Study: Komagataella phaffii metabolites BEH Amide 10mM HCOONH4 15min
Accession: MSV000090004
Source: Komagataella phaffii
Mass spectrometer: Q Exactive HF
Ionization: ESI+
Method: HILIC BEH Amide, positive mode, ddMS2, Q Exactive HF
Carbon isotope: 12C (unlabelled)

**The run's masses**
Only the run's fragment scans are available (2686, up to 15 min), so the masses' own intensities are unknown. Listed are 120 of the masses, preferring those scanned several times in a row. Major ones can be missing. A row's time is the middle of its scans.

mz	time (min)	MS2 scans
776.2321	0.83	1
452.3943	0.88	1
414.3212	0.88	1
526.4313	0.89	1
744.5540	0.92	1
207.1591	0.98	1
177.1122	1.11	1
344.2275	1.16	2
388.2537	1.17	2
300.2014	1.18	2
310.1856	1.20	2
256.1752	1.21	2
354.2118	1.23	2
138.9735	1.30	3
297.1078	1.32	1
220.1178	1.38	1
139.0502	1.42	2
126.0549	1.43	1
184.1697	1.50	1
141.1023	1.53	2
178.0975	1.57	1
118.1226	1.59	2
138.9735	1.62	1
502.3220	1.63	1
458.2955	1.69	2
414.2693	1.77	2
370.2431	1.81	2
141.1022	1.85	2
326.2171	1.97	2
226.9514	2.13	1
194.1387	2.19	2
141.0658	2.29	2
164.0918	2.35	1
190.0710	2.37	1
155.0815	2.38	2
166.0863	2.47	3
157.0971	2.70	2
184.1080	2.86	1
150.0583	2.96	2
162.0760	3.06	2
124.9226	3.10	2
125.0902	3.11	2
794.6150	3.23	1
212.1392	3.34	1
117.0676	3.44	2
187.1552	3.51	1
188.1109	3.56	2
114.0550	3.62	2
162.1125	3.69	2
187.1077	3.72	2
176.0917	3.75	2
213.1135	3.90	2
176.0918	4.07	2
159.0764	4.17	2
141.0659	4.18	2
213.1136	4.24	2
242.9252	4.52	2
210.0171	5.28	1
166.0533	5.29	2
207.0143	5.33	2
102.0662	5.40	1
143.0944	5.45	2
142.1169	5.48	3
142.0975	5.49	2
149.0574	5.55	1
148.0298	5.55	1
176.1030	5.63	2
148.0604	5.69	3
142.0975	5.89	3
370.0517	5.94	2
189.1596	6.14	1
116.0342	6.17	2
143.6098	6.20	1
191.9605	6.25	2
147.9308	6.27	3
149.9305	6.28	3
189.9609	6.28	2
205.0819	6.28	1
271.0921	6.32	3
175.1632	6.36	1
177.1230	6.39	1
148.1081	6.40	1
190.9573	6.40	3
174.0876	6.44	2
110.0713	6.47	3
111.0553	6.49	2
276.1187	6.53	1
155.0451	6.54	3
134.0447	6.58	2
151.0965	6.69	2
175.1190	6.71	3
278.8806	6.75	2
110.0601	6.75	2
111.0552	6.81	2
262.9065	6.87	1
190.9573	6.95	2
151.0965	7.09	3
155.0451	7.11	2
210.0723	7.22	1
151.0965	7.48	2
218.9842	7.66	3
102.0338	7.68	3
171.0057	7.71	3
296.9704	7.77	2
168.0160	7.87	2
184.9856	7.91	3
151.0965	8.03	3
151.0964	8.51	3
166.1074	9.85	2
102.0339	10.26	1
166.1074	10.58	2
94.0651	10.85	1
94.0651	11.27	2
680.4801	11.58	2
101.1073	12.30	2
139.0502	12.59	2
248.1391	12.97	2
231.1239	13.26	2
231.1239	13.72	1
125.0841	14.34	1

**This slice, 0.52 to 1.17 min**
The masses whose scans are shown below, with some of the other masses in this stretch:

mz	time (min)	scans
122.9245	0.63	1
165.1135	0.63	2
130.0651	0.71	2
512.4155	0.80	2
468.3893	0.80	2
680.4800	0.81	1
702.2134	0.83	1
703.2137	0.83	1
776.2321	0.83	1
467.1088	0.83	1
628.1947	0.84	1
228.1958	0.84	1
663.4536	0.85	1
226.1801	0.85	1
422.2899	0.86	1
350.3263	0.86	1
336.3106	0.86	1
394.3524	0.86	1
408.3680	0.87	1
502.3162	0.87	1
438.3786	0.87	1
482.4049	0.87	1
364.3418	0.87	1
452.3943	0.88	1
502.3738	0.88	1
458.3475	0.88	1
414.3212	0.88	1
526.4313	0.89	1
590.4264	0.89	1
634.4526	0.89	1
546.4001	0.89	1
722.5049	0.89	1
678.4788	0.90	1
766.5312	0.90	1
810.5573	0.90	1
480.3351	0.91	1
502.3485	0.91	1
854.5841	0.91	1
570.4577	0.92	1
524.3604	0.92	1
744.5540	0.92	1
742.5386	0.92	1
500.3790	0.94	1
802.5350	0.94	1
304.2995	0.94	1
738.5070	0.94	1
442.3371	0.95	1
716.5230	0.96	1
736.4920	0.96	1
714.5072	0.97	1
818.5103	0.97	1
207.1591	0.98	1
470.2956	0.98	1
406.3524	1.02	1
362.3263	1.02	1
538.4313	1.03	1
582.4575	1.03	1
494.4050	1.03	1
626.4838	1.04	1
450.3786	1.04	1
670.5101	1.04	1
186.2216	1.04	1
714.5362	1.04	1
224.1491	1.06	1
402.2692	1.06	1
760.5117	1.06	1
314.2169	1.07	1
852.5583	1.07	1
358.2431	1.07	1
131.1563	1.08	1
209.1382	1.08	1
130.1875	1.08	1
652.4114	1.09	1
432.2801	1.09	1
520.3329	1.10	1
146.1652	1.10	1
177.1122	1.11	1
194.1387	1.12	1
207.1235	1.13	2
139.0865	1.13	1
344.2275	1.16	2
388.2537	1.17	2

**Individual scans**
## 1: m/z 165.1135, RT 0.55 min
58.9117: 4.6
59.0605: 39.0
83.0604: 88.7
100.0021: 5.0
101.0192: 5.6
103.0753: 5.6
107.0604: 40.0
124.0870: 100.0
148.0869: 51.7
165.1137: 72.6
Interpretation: The ion is C8H13N4+.
Peak assignments:
m/z 165.1137 C8H13N4+ precursor
m/z 148.0869 C8H10N3+ (NH3 lost)
m/z 124.0870 C6H10N3+ (C2H3N lost)
m/z 107.0604 C6H7N2+ (C2H6N2 lost)
m/z 83.0604 C4H7N2+ (C4H6N2 lost)
m/z 59.0605 C2H7N2+

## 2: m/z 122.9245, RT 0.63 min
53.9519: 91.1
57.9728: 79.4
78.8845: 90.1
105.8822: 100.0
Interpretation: Reads as inorganic or metal-containing ion.

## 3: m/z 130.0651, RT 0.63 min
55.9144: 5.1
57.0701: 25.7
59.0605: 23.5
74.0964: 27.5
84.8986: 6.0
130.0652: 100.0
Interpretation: Best ion formula, uncertain: C9H8N+.

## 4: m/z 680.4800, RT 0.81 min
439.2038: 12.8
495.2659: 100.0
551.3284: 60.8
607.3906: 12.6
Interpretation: Tentatively Tris(2,4-di-tert-butylphenyl)phosphate, CC(C)(C)c1ccc(OP(=O)(Oc2ccc(C(C)(C)C)cc2C(C)(C)C)Oc2ccc(C(C)(C)C)cc2C(C)(C)C)c(C(C)(C)C)c1 or a related isomer (C42H63O4P, [M+NH4]+). Class: Organic phosphoric acids and derivatives.
Peak assignments:
m/z 607.3906 C38H56O4P+ (C4H11N lost)
m/z 551.3284 C34H48O4P+
m/z 495.2659 C30H40O4P+
m/z 439.2038 C26H32O4P+
Ranked candidates for C42H63O4P [M+NH4]+:
Tris(2,4-di-tert-butylphenyl)phosphate, CC(C)(C)c1ccc(OP(=O)(Oc2ccc(C(C)(C)C)cc2C(C)(C)C)Oc2ccc(C(C)(C)C)cc2C(C)(C)C)c(C(C)(C)C)c1 (31%)
none of these (69%)

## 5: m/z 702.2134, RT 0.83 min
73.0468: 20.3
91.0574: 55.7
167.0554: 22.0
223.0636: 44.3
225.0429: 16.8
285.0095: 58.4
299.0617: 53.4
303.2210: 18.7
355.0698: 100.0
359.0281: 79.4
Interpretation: Reads as siloxane background ion.

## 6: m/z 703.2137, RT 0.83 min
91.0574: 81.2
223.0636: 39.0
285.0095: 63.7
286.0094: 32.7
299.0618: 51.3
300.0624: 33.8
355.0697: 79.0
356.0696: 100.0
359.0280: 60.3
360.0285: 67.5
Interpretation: Formula: undetermined. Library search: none.

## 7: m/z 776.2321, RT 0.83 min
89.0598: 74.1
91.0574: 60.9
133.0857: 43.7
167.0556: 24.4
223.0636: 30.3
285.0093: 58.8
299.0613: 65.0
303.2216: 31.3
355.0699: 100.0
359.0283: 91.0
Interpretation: Reads as siloxane background ion.

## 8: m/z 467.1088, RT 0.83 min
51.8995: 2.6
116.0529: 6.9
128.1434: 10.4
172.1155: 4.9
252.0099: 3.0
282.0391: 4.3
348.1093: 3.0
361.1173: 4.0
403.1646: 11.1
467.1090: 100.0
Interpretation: Small ions: 128.1434 C8H18N+. Formula: undetermined. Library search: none.

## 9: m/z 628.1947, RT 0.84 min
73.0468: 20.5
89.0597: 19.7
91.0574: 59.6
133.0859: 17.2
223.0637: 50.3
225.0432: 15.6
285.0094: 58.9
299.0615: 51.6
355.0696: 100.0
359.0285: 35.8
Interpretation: Reads as siloxane background ion.

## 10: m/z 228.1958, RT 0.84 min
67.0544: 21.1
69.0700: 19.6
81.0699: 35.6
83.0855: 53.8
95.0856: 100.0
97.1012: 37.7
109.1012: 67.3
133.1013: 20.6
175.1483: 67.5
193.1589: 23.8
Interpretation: The ion is C13H26NO2+.
Peak assignments:
m/z 193.1589 C13H21O+ (H2O + NH3 lost)
m/z 175.1483 C13H19+ (2 H2O + NH3 lost)
m/z 133.1013 C10H13+
m/z 109.1012 C8H13+
m/z 97.1012 C7H13+
m/z 95.0856 C7H11+
m/z 83.0855 C6H11+
m/z 81.0699 C6H9+
m/z 69.0700 C5H9+
m/z 67.0544 C5H7+

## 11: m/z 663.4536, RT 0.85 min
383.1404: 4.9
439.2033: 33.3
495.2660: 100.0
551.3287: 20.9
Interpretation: Elutes with scan 4, and the two masses fit one molecule, C42H63O4P, as [M+NH4]+ there and [M+H]+ here. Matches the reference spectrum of Tris(2,4-di-tert-butylphenyl)phosphate. Formula C42H63O4P, ion [M+H]+, structure CC(C)(C)c1ccc(OP(=O)(Oc2ccc(C(C)(C)C)cc2C(C)(C)C)Oc2ccc(C(C)(C)C)cc2C(C)(C)C)c(C(C)(C)C)c1. A positional isomer or stereoisomer could give the same spectrum.
Peak assignments:
m/z 551.3287 C34H48O4P+
m/z 495.2660 C30H40O4P+
m/z 439.2033 C26H32O4P+
m/z 383.1404 C22H24O4P+

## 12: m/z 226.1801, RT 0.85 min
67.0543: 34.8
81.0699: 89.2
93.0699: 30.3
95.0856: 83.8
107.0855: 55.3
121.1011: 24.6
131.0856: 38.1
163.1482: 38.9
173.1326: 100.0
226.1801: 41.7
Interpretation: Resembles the [M+H-H2O]+ spectrum of Brassylic acid (O=C(O)CCCCCCCCCCCC(=O)O, m/z 227.1642); the precursor differs by +HN -O. Ion formula C13H24NO2+. Most simply O replaced by NH (such as acid to amide), position undetermined. The link is tentative.
Peak assignments:
m/z 226.1801 C13H24NO2+ precursor
m/z 173.1326 C13H17+ (2 H2O + NH3 lost)
m/z 163.1482 C12H19+ (CH5NO2 lost)
m/z 131.0856 C10H11+
m/z 121.1011 C9H13+
m/z 107.0855 C8H11+
m/z 95.0856 C7H11+
m/z 93.0699 C7H9+
m/z 81.0699 C6H9+

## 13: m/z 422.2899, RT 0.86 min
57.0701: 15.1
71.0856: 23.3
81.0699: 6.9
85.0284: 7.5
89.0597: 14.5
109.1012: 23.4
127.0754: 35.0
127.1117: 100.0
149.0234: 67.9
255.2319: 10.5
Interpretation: C24H40NO5+; most likely C24H36O5 as [M+NH4]+. No structure assigned. Class: Benzene and substituted derivatives.
Peak assignments:
m/z 255.2319 C16H31O2+
m/z 149.0234 C8H5O3+
m/z 127.1117 C8H15O+
m/z 127.0754 C7H11O2+
m/z 109.1012 C8H13+
m/z 85.0284 C4H5O2+
m/z 81.0699 C6H9+
m/z 71.0856 C5H11+
m/z 57.0701 C4H9+

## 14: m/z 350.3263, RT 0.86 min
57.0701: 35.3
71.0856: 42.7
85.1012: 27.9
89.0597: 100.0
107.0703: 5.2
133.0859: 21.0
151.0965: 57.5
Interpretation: Tentatively 2-[2-(2-tridecoxyethoxy)ethoxy]ethanol, CCCCCCCCCCCCCOCCOCCOCCO or a related isomer (C19H40O4, [M+NH4]+). Class: Organooxygen compounds.
Peak assignments:
m/z 151.0965 C6H15O4+
m/z 107.0703 C4H11O3+
m/z 85.1012 C6H13+
m/z 71.0856 C5H11+
m/z 57.0701 C4H9+

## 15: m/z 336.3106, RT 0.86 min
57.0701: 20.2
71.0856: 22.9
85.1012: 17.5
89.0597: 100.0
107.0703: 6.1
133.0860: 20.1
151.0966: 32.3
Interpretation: Likely Triethylene Glycol Monododecyl Ether, CCCCCCCCCCCCOCCOCCOCCO or a close isomer (C18H38O4, [M+NH4]+). Class: Organooxygen compounds.
Peak assignments:
m/z 151.0966 C6H15O4+
m/z 107.0703 C4H11O3+
m/z 85.1012 C6H13+
m/z 71.0856 C5H11+
m/z 57.0701 C4H9+

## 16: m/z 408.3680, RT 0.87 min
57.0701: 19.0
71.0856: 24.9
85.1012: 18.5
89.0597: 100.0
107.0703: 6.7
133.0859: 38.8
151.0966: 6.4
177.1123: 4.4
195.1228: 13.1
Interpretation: Tentatively 2-[2-[2-(2-tetradecoxyethoxy)ethoxy]ethoxy]ethanol, CCCCCCCCCCCCCCOCCOCCOCCOCCO or a related isomer (C22H46O5, [M+NH4]+). Class: Organooxygen compounds.
Peak assignments:
m/z 195.1228 C8H19O5+
m/z 151.0966 C6H15O4+
m/z 107.0703 C4H11O3+
m/z 85.1012 C6H13+
m/z 71.0856 C5H11+
m/z 57.0701 C4H9+

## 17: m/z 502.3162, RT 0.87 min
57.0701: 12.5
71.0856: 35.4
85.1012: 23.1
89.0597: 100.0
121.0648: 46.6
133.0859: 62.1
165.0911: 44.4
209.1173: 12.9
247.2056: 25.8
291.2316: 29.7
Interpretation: Best ion formula, uncertain: C29H44NO6+.
Peak assignments:
m/z 291.2316 C19H31O2+
m/z 247.2056 C17H27O+
m/z 209.1173 C12H17O3+
m/z 165.0911 C10H13O2+
m/z 121.0648 C8H9O+
m/z 85.1012 C6H13+
m/z 71.0856 C5H11+
m/z 57.0701 C4H9+

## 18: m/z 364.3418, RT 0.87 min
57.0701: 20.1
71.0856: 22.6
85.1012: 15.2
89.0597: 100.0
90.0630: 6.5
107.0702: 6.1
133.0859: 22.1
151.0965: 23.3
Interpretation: Tentatively 2-[2-(2-tetradecoxyethoxy)ethoxy]ethanol, CCCCCCCCCCCCCCOCCOCCOCCO or a related isomer (C20H42O4, [M+NH4]+). Class: Organooxygen compounds.
Peak assignments:
m/z 151.0965 C6H15O4+
m/z 107.0702 C4H11O3+
m/z 85.1012 C6H13+
m/z 71.0856 C5H11+
m/z 57.0701 C4H9+

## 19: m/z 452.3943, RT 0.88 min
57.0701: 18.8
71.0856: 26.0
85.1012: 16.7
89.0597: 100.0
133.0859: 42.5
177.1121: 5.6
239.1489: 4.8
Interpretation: Tentatively CCCCCCCCCCCCCCOCCOCCOCCOCCOCCO or a related isomer (C24H50O6, [M+NH4]+). Class: Organooxygen compounds.
Peak assignments:
m/z 239.1489 C10H23O6+
m/z 85.1012 C6H13+
m/z 71.0856 C5H11+
m/z 57.0701 C4H9+

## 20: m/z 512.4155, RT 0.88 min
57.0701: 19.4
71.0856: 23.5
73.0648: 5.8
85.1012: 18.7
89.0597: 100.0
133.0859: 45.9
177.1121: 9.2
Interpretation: Tentatively Dodecylheptaglycol, CCCCCCCCCCCCOCCOCCOCCOCCOCCOCCOCCO or a related isomer (C26H54O8, [M+NH4]+). Class: Organooxygen compounds.
Peak assignments:
m/z 177.1121 C8H17O4+
m/z 133.0859 C6H13O3+
m/z 89.0597 C4H9O2+
m/z 85.1012 C6H13+
m/z 73.0648 C4H9O+
m/z 71.0856 C5H11+
m/z 57.0701 C4H9+

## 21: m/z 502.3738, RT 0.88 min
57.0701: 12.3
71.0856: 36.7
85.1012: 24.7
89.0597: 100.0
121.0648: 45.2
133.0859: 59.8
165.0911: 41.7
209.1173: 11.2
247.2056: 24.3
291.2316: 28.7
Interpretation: C27H52NO7+; most likely C27H48O7 as [M+NH4]+. No structure assigned. Class: Benzene and substituted derivatives.
Peak assignments:
m/z 247.2056 C17H27O+
m/z 209.1173 C12H17O3+
m/z 165.0911 C10H13O2+
m/z 121.0648 C8H9O+
m/z 85.1012 C6H13+
m/z 71.0856 C5H11+
m/z 57.0701 C4H9+
Ranked candidates for C27H48O7 [M+NH4]+:
CCCCCCC(C)(C)c1ccc(OCCOCCOCCOCCOCCOCCO)cc1 (21%)
CCCCCCCCCc1ccc(OCCOCCOCCOCCOCCOCCO)cc1 (14%)
none of these (65%)

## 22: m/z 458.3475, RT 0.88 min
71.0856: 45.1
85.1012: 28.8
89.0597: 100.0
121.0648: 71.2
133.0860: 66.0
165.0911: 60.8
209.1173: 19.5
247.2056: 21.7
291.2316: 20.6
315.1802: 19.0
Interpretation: C25H48NO6+; most likely C25H44O6 as [M+NH4]+. No structure assigned.
Peak assignments:
m/z 315.1802 C16H27O6+
m/z 247.2056 C17H27O+
m/z 209.1173 C12H17O3+
m/z 165.0911 C10H13O2+
m/z 121.0648 C8H9O+
m/z 85.1012 C6H13+
m/z 71.0856 C5H11+
Ranked candidates for C25H44O6 [M+NH4]+:
CCCCCCC(C)(C)c1ccc(OCCOCCOCCOCCOCCO)cc1 (28%)
CCCCCCCCCc1ccc(OCCOCCOCCOCCOCCO)cc1 (14%)
none of these (58%)

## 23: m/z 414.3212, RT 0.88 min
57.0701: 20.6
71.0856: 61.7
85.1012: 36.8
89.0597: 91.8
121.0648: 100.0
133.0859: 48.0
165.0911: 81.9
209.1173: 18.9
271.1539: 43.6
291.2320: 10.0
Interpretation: Tentatively nonoxynol 4, CCCCCCCCCc1ccc(OCCOCCOCCOCCO)cc1 or a related isomer (C23H40O5, [M+NH4]+).
Peak assignments:
m/z 271.1539 C14H23O5+
m/z 209.1173 C12H17O3+
m/z 165.0911 C10H13O2+
m/z 121.0648 C8H9O+
m/z 85.1012 C6H13+
m/z 71.0856 C5H11+
m/z 57.0701 C4H9+

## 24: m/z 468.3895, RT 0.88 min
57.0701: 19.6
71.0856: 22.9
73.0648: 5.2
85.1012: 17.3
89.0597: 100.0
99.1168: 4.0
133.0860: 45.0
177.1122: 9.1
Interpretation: Tentatively Hexaethylene glycol monododecyl ether, CCCCCCCCCCCCOCCOCCOCCOCCOCCOCCO or a related isomer (C24H50O7, [M+NH4]+). Class: Organooxygen compounds.
Peak assignments:
m/z 99.1168 C7H15+
m/z 85.1012 C6H13+
m/z 73.0648 C4H9O+
m/z 71.0856 C5H11+
m/z 57.0701 C4H9+
Ranked candidates for C24H50O7 [M+NH4]+:
Hexaethylene glycol monododecyl ether, CCCCCCCCCCCCOCCOCCOCCOCCOCCOCCO (34%)
none of these (66%)

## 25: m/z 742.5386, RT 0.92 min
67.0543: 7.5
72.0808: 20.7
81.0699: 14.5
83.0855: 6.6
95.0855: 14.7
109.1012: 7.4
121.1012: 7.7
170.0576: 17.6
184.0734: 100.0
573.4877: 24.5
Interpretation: Best ion formula, uncertain: C41H77NO8P+.
Peak assignments:
m/z 573.4877 C37H65O4+
m/z 184.0734 C5H15NO4P+
m/z 170.0576 C4H13NO4P+
m/z 121.1012 C9H13+
m/z 109.1012 C8H13+
m/z 95.0855 C7H11+
m/z 83.0855 C6H11+
m/z 81.0699 C6H9+
m/z 72.0808 C4H10N+
m/z 67.0543 C5H7+

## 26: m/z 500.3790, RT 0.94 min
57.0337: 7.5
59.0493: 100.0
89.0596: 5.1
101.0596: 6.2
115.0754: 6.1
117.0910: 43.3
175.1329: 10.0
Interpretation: [M+NH4]+ of C24H50O9, probably PPG (8), CC(O)COC(C)COC(C)COC(C)COC(C)COC(C)COC(C)COC(C)CO. Class: Organooxygen compounds.
Peak assignments:
m/z 175.1329 C9H19O3+
m/z 117.0910 C6H13O2+
m/z 115.0754 C6H11O2+
m/z 101.0596 C5H9O2+
m/z 89.0596 C4H9O2+ (*COC(C)CO)
m/z 59.0493 C3H7O+
m/z 57.0337 C3H5O+
Ranked candidates for C24H50O9 [M+NH4]+:
PPG (8), CC(O)COC(C)COC(C)COC(C)COC(C)COC(C)COC(C)COC(C)CO (71%)
CC(O)COC(C)COC(C)COC(C)COCC(C)OCC(C)OCC(C)OCC(C)O (6%)
none of these (23%)

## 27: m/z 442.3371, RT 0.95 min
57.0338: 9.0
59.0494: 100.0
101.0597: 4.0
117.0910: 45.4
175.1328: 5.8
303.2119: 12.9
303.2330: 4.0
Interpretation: [M+NH4]+ of C21H44O8, probably PPG (7), CC(O)COC(C)COC(C)COC(C)COC(C)COC(C)COC(C)CO. Class: Organooxygen compounds.
Peak assignments:
m/z 175.1328 C9H19O3+
m/z 117.0910 C6H13O2+
m/z 101.0597 C5H9O2+
m/z 59.0494 C3H7O+
m/z 57.0338 C3H5O+
Ranked candidates for C21H44O8 [M+NH4]+:
PPG (7), CC(O)COC(C)COC(C)COC(C)COC(C)COC(C)COC(C)CO (83%)
CC(O)COCC(C)OCC(C)OCC(C)OCC(C)OCC(C)OCC(C)O (3%)
none of these (14%)

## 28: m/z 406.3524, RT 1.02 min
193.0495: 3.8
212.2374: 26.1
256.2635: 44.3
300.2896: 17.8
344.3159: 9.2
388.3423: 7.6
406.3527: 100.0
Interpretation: Tentatively CCCCCCCCCCCCN(CCO)CCOCCOCCOCCO or a related isomer (C22H47NO5, [M+H]+). Class: Organonitrogen compounds.
Peak assignments:
m/z 406.3527 C22H48NO5+ precursor
m/z 388.3423 C22H46NO4+ (H2O lost)
m/z 344.3159 C20H42NO3+ (C2H6O2 lost)
m/z 300.2896 C18H38NO2+
m/z 256.2635 C16H34NO+
m/z 212.2374 C14H30N+

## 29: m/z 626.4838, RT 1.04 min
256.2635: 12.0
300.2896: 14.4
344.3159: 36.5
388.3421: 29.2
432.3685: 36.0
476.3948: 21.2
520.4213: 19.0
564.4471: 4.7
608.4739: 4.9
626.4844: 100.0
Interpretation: Mass differences fit H2O to 608.4739. Tentative formulas, best first: C32H68NO10+, score 0.71. If C32H68NO10+: fragment formulas: 608.4739 C32H66NO9+, 564.4471 C30H62NO8+, 520.4213 C28H58NO7+, 476.3948 C26H54NO6+, 432.3685 C24H50NO5+, 388.3421 C22H46NO4+, 344.3159 C20H42NO3+, 300.2896 C18H38NO2+, 256.2635 C16H34NO+. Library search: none.

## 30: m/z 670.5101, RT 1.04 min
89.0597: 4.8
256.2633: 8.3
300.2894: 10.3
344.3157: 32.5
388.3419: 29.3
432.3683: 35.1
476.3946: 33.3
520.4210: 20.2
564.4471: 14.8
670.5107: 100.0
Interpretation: Tentative formulas, best first: C34H72NO11+, score 0.69. If C34H72NO11+: fragment formulas: 564.4471 C30H62NO8+, 520.4210 C28H58NO7+, 476.3946 C26H54NO6+, 432.3683 C24H50NO5+, 388.3419 C22H46NO4+, 344.3157 C20H42NO3+, 300.2894 C18H38NO2+, 256.2633 C16H34NO+, 89.0597 C4H9O2+. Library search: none.

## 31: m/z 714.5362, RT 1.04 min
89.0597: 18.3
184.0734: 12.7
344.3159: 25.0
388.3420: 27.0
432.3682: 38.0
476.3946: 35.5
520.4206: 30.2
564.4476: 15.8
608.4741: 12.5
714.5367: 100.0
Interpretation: Small ions: 89.0597 C4H9O2+. Tentative formulas, best first: C36H76NO12+, score 0.30. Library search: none.

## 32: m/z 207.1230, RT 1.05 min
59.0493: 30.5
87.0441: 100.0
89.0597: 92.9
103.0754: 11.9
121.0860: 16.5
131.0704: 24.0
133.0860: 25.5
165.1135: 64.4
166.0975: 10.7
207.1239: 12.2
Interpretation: Tentatively methyl 3-[2-(2-methoxyethoxy)ethoxy]propanoate, COCCOCCOCCC(=O)OC (C9H18O5, [M+H]+).
Peak assignments:
m/z 207.1239 C9H19O5+ precursor
m/z 133.0860 C6H13O3+ (C3H6O2 lost)
m/z 131.0704 C6H11O3+ (C3H8O2 lost)
m/z 121.0860 C5H13O3+ (C4H6O2 lost)
m/z 103.0754 C5H11O2+
m/z 89.0597 C4H9O2+
m/z 87.0441 C4H7O2+
m/z 59.0493 C3H7O+
Ranked candidates for C9H18O5 [M+H]+:
methyl 3-[2-(2-methoxyethoxy)ethoxy]propanoate, COCCOCCOCCC(=O)OC (59%)
none of these (41%)

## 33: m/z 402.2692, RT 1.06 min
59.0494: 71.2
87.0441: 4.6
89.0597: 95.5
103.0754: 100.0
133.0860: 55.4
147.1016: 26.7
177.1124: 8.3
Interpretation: Tentatively COCCOCCOCCOCCOCCOCCOCCOCCO (C17H36O9, [M+NH4]+). Class: Organooxygen compounds.
Peak assignments:
m/z 177.1124 C8H17O4+
m/z 147.1016 C7H15O3+
m/z 133.0860 C6H13O3+
m/z 103.0754 C5H11O2+
m/z 89.0597 C4H9O2+
m/z 87.0441 C4H7O2+
m/z 59.0494 C3H7O+
Ranked candidates for C17H36O9 [M+NH4]+:
COCCOCCOCCOCCOCCOCCOCCOCCO (69%)
none of these (31%)

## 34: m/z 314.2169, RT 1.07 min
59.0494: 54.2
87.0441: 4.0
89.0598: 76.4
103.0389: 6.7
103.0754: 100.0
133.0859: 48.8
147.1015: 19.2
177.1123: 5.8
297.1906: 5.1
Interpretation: [M+NH4]+ of C13H28O7, probably hexaethylene glycol monomethyl ether, COCCOCCOCCOCCOCCOCCO. Class: Organooxygen compounds.
Peak assignments:
m/z 297.1906 C13H29O7+ (NH3 lost)
m/z 147.1015 C7H15O3+ (*CCOCCOCCOC)
m/z 133.0859 C6H13O3+
m/z 103.0754 C5H11O2+ (*CCOCCOC)
m/z 103.0389 C4H7O3+
m/z 89.0598 C4H9O2+
m/z 87.0441 C4H7O2+
m/z 59.0494 C3H7O+
Ranked candidates for C13H28O7 [M+NH4]+:
hexaethylene glycol monomethyl ether, COCCOCCOCCOCCOCCOCCO (78%)
none of these (22%)

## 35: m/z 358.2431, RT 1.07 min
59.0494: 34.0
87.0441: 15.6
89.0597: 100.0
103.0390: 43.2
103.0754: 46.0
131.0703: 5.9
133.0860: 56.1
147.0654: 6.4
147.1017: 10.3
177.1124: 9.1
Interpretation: [M+NH4]+ of C15H32O8, probably COCCOCCOCCOCCOCCOCCOCCO. Class: Organooxygen compounds.
Peak assignments:
m/z 177.1124 C8H17O4+
m/z 147.1017 C7H15O3+ (*CCOCCOCCOC)
m/z 147.0654 C6H11O4+
m/z 133.0860 C6H13O3+
m/z 131.0703 C6H11O3+
m/z 103.0754 C5H11O2+ (*CCOCCOC)
m/z 103.0390 C4H7O3+
m/z 89.0597 C4H9O2+
m/z 87.0441 C4H7O2+
m/z 59.0494 C3H7O+
Ranked candidates for C15H32O8 [M+NH4]+:
COCCOCCOCCOCCOCCOCCOCCO (75%)
none of these (25%)

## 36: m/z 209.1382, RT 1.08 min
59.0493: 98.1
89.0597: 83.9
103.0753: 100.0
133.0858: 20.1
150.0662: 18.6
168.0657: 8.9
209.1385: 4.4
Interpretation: [M+H]+ of C9H20O5, probably COCCOCCOCCOCCO. Class: Organooxygen compounds.
Peak assignments:
m/z 209.1385 C9H21O5+ precursor
m/z 133.0858 C6H13O3+ (C3H8O2 lost)
m/z 103.0753 C5H11O2+ (*CCOCCOC)
m/z 89.0597 C4H9O2+
m/z 59.0493 C3H7O+
Ranked candidates for C9H20O5 [M+H]+:
COCCOCCOCCOCCO (82%)
none of these (18%)

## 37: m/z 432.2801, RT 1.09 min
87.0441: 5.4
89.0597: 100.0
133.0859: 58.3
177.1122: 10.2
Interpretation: [M+NH4]+ of C18H38O10, probably Nonaethylene glycol, OCCOCCOCCOCCOCCOCCOCCOCCOCCO. Class: Organooxygen compounds.
Peak assignments:
m/z 177.1122 C8H17O4+ (*CCOCCOCCOCCO)
m/z 133.0859 C6H13O3+ (*CCOCCOCCO)
m/z 89.0597 C4H9O2+ (*CCOCCO)
m/z 87.0441 C4H7O2+
Ranked candidates for C18H38O10 [M+NH4]+:
Nonaethylene glycol, OCCOCCOCCOCCOCCOCCOCCOCCOCCO (87%)
none of these (13%)

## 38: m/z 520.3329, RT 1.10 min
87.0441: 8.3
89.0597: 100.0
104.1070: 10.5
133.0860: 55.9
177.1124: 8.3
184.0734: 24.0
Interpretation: The ion is C22H50NO12+. Class: Organooxygen compounds.
Peak assignments:
m/z 177.1124 C8H17O4+
m/z 133.0860 C6H13O3+
m/z 89.0597 C4H9O2+
m/z 87.0441 C4H7O2+

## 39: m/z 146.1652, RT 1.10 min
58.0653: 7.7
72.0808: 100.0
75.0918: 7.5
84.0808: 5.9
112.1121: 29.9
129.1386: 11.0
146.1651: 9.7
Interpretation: Level 2: spermidine | C7H19N3 | [M+H]+ | NCCCCNCCCN. Compound class: Organonitrogen compounds.
Peak assignments:
m/z 146.1651 C7H20N3+ precursor
m/z 129.1386 C7H17N2+ (NH3 lost)
m/z 75.0918 C3H11N2+ (C4H9N lost)
m/z 72.0808 C4H10N+ (*CCCCN)
m/z 58.0653 C3H8N+ (C4H12N2 lost)

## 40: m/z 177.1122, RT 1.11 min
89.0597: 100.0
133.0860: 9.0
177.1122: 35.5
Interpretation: The ion is C8H17O4+.
Peak assignments:
m/z 177.1122 C8H17O4+ precursor
m/z 133.0860 C6H13O3+ (C2H4O lost)
m/z 89.0597 C4H9O2+ (C4H8O2 lost)

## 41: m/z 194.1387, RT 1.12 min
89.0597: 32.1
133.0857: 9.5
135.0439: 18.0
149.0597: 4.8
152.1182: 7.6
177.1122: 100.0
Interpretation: The ion is C8H20NO4+.
Peak assignments:
m/z 177.1122 C8H17O4+ (NH3 lost)
m/z 133.0857 C6H13O3+ (C2H7NO lost)
m/z 89.0597 C4H9O2+

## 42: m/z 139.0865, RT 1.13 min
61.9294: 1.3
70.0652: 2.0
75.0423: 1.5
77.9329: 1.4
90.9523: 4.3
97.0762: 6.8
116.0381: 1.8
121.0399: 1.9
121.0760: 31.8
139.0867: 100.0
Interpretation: C7H11N2O+; most likely C7H10N2O as [M+H]+. No structure assigned.
Peak assignments:
m/z 139.0867 C7H11N2O+ precursor
m/z 121.0760 C7H9N2+ (H2O lost)
m/z 97.0762 C5H9N2+ (C2H2O lost)
m/z 70.0652 C4H8N+ (C3H3NO lost)

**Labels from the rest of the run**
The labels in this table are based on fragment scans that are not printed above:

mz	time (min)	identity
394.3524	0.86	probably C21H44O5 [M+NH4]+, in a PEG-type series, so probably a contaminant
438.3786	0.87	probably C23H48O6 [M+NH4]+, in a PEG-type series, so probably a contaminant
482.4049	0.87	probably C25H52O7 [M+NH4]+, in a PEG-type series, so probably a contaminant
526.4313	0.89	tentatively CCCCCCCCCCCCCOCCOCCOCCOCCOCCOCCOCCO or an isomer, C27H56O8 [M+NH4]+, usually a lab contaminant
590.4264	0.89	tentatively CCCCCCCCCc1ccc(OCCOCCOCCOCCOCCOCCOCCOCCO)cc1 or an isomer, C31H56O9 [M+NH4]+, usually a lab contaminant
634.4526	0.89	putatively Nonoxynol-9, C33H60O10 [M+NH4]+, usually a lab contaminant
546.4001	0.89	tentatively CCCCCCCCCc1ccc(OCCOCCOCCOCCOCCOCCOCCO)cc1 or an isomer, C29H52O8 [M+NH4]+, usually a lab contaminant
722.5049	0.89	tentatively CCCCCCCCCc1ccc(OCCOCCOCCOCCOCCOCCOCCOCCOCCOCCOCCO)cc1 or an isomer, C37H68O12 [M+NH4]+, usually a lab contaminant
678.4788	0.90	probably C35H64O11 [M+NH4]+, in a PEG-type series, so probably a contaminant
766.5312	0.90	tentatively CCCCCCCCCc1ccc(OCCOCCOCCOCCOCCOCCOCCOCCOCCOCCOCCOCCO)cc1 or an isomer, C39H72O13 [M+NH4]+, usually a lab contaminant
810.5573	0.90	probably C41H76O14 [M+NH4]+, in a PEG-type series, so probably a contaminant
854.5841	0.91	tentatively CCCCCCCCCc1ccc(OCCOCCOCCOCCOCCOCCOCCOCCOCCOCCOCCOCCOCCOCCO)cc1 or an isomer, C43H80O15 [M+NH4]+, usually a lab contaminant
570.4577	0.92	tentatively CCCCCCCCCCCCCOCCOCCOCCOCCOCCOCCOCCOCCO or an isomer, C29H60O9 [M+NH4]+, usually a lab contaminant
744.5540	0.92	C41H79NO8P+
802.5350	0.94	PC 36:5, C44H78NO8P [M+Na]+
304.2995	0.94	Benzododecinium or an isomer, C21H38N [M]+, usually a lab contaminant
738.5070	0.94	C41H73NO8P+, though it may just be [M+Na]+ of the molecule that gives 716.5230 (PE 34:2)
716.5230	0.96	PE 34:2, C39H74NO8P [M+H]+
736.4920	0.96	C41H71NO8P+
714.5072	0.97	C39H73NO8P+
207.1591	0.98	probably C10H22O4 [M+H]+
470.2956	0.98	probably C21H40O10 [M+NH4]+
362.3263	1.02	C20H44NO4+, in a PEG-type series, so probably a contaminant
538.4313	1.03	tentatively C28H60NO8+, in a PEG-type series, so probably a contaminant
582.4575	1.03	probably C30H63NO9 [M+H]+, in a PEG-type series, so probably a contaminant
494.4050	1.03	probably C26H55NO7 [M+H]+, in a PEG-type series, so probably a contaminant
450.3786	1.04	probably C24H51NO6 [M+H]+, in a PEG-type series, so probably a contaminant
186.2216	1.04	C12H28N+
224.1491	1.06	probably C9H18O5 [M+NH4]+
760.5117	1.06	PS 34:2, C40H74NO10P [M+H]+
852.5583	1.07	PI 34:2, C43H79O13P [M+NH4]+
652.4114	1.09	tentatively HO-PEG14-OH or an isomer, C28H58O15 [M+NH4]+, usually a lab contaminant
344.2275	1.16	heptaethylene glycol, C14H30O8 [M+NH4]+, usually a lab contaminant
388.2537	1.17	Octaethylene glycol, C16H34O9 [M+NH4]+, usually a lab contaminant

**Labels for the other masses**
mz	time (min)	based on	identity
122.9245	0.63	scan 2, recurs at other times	probably an inorganic or metal-containing ion (perhaps background, or a peak's tail)
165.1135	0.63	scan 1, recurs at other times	C8H13N4+ (perhaps background, or a peak's tail)
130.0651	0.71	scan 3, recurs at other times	tentatively C9H8N+ (perhaps background, or a peak's tail)
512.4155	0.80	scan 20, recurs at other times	tentatively Dodecylheptaglycol or an isomer, C26H54O8 [M+NH4]+, usually a lab contaminant (perhaps background, or a peak's tail)
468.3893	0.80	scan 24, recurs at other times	tentatively Hexaethylene glycol monododecyl ether or an isomer, C24H50O7 [M+NH4]+, usually a lab contaminant (perhaps background, or a peak's tail)
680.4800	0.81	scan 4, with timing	probably [M+NH4]+ of the molecule that gives 663.4536 (putatively Tris(2,4-di-tert-butylphenyl)phosphate), usually a lab contaminant
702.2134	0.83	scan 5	probably a siloxane background ion
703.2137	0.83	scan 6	unassigned
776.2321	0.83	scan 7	probably a siloxane background ion
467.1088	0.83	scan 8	unassigned
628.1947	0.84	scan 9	probably a siloxane background ion
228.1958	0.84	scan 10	C13H26NO2+
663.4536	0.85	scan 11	putatively Tris(2,4-di-tert-butylphenyl)phosphate, C42H63O4P [M+H]+, usually a lab contaminant
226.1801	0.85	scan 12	C13H24NO2+
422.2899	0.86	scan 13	probably C24H36O5 [M+NH4]+
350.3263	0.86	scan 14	tentatively 2-[2-(2-tridecoxyethoxy)ethoxy]ethanol or an isomer, C19H40O4 [M+NH4]+, usually a lab contaminant
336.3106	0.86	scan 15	likely Triethylene Glycol Monododecyl Ether or an isomer, C18H38O4 [M+NH4]+, usually a lab contaminant
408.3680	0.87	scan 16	tentatively 2-[2-[2-(2-tetradecoxyethoxy)ethoxy]ethoxy]ethanol or an isomer, C22H46O5 [M+NH4]+, usually a lab contaminant
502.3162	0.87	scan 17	tentatively C29H44NO6+
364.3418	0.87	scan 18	tentatively 2-[2-(2-tetradecoxyethoxy)ethoxy]ethanol or an isomer, C20H42O4 [M+NH4]+, usually a lab contaminant
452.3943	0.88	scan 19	tentatively CCCCCCCCCCCCCCOCCOCCOCCOCCOCCO or an isomer, C24H50O6 [M+NH4]+, usually a lab contaminant
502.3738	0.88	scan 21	probably C27H48O7 [M+NH4]+, in a PEG-type series, so probably a contaminant
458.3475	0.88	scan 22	probably C25H44O6 [M+NH4]+, in a PEG-type series, so probably a contaminant
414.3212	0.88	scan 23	tentatively nonoxynol 4 or an isomer, C23H40O5 [M+NH4]+, usually a lab contaminant
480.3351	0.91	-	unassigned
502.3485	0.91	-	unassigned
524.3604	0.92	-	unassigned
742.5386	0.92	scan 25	tentatively C41H77NO8P+
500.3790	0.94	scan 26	likely PPG (8), C24H50O9 [M+NH4]+, usually a lab contaminant
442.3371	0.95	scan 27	likely PPG (7), C21H44O8 [M+NH4]+, usually a lab contaminant
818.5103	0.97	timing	probably [M+K]+ of the molecule that gives 802.5350 (PC 36:5)
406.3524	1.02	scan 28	tentatively CCCCCCCCCCCCN(CCO)CCOCCOCCOCCO or an isomer, C22H47NO5 [M+H]+, usually a lab contaminant
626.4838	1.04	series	likely a PEG-type polymer or detergent, in a series with steps of C2H4O
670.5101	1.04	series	likely a PEG-type polymer or detergent, in a series with steps of C2H4O
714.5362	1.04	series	likely a PEG-type polymer or detergent, in a series with steps of C2H4O
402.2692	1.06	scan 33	tentatively COCCOCCOCCOCCOCCOCCOCCOCCO, C17H36O9 [M+NH4]+, usually a lab contaminant
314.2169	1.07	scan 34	likely hexaethylene glycol monomethyl ether, C13H28O7 [M+NH4]+, usually a lab contaminant
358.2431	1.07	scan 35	likely COCCOCCOCCOCCOCCOCCOCCO, C15H32O8 [M+NH4]+, usually a lab contaminant
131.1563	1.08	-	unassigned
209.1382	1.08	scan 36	likely COCCOCCOCCOCCO, C9H20O5 [M+H]+, usually a lab contaminant
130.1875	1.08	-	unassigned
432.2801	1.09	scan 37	likely Nonaethylene glycol, C18H38O10 [M+NH4]+, usually a lab contaminant
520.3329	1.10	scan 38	C22H50NO12+
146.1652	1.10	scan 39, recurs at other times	putatively spermidine, C7H19N3 [M+H]+ (perhaps background, or a peak's tail)
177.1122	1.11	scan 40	C8H17O4+
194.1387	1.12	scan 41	C8H20NO4+
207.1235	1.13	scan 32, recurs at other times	tentatively methyl 3-[2-(2-methoxyethoxy)ethoxy]propanoate, C9H18O5 [M+H]+, usually a lab contaminant (perhaps background, or a peak's tail)
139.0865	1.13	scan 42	probably C7H10N2O [M+H]+

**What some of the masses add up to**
- At 0.85 min, 2 masses probably come from one molecule, putatively Tris(2,4-di-tert-butylphenyl)phosphate (C42H63O4P), usually a lab contaminant: 663.4536 [M+H]+ and 680.4800 [M+NH4]+.
- At 0.94 min, 2 masses probably come from one molecule, PC 36:5 (C44H78NO8P): 802.5350 [M+Na]+ and 818.5103 [M+K]+.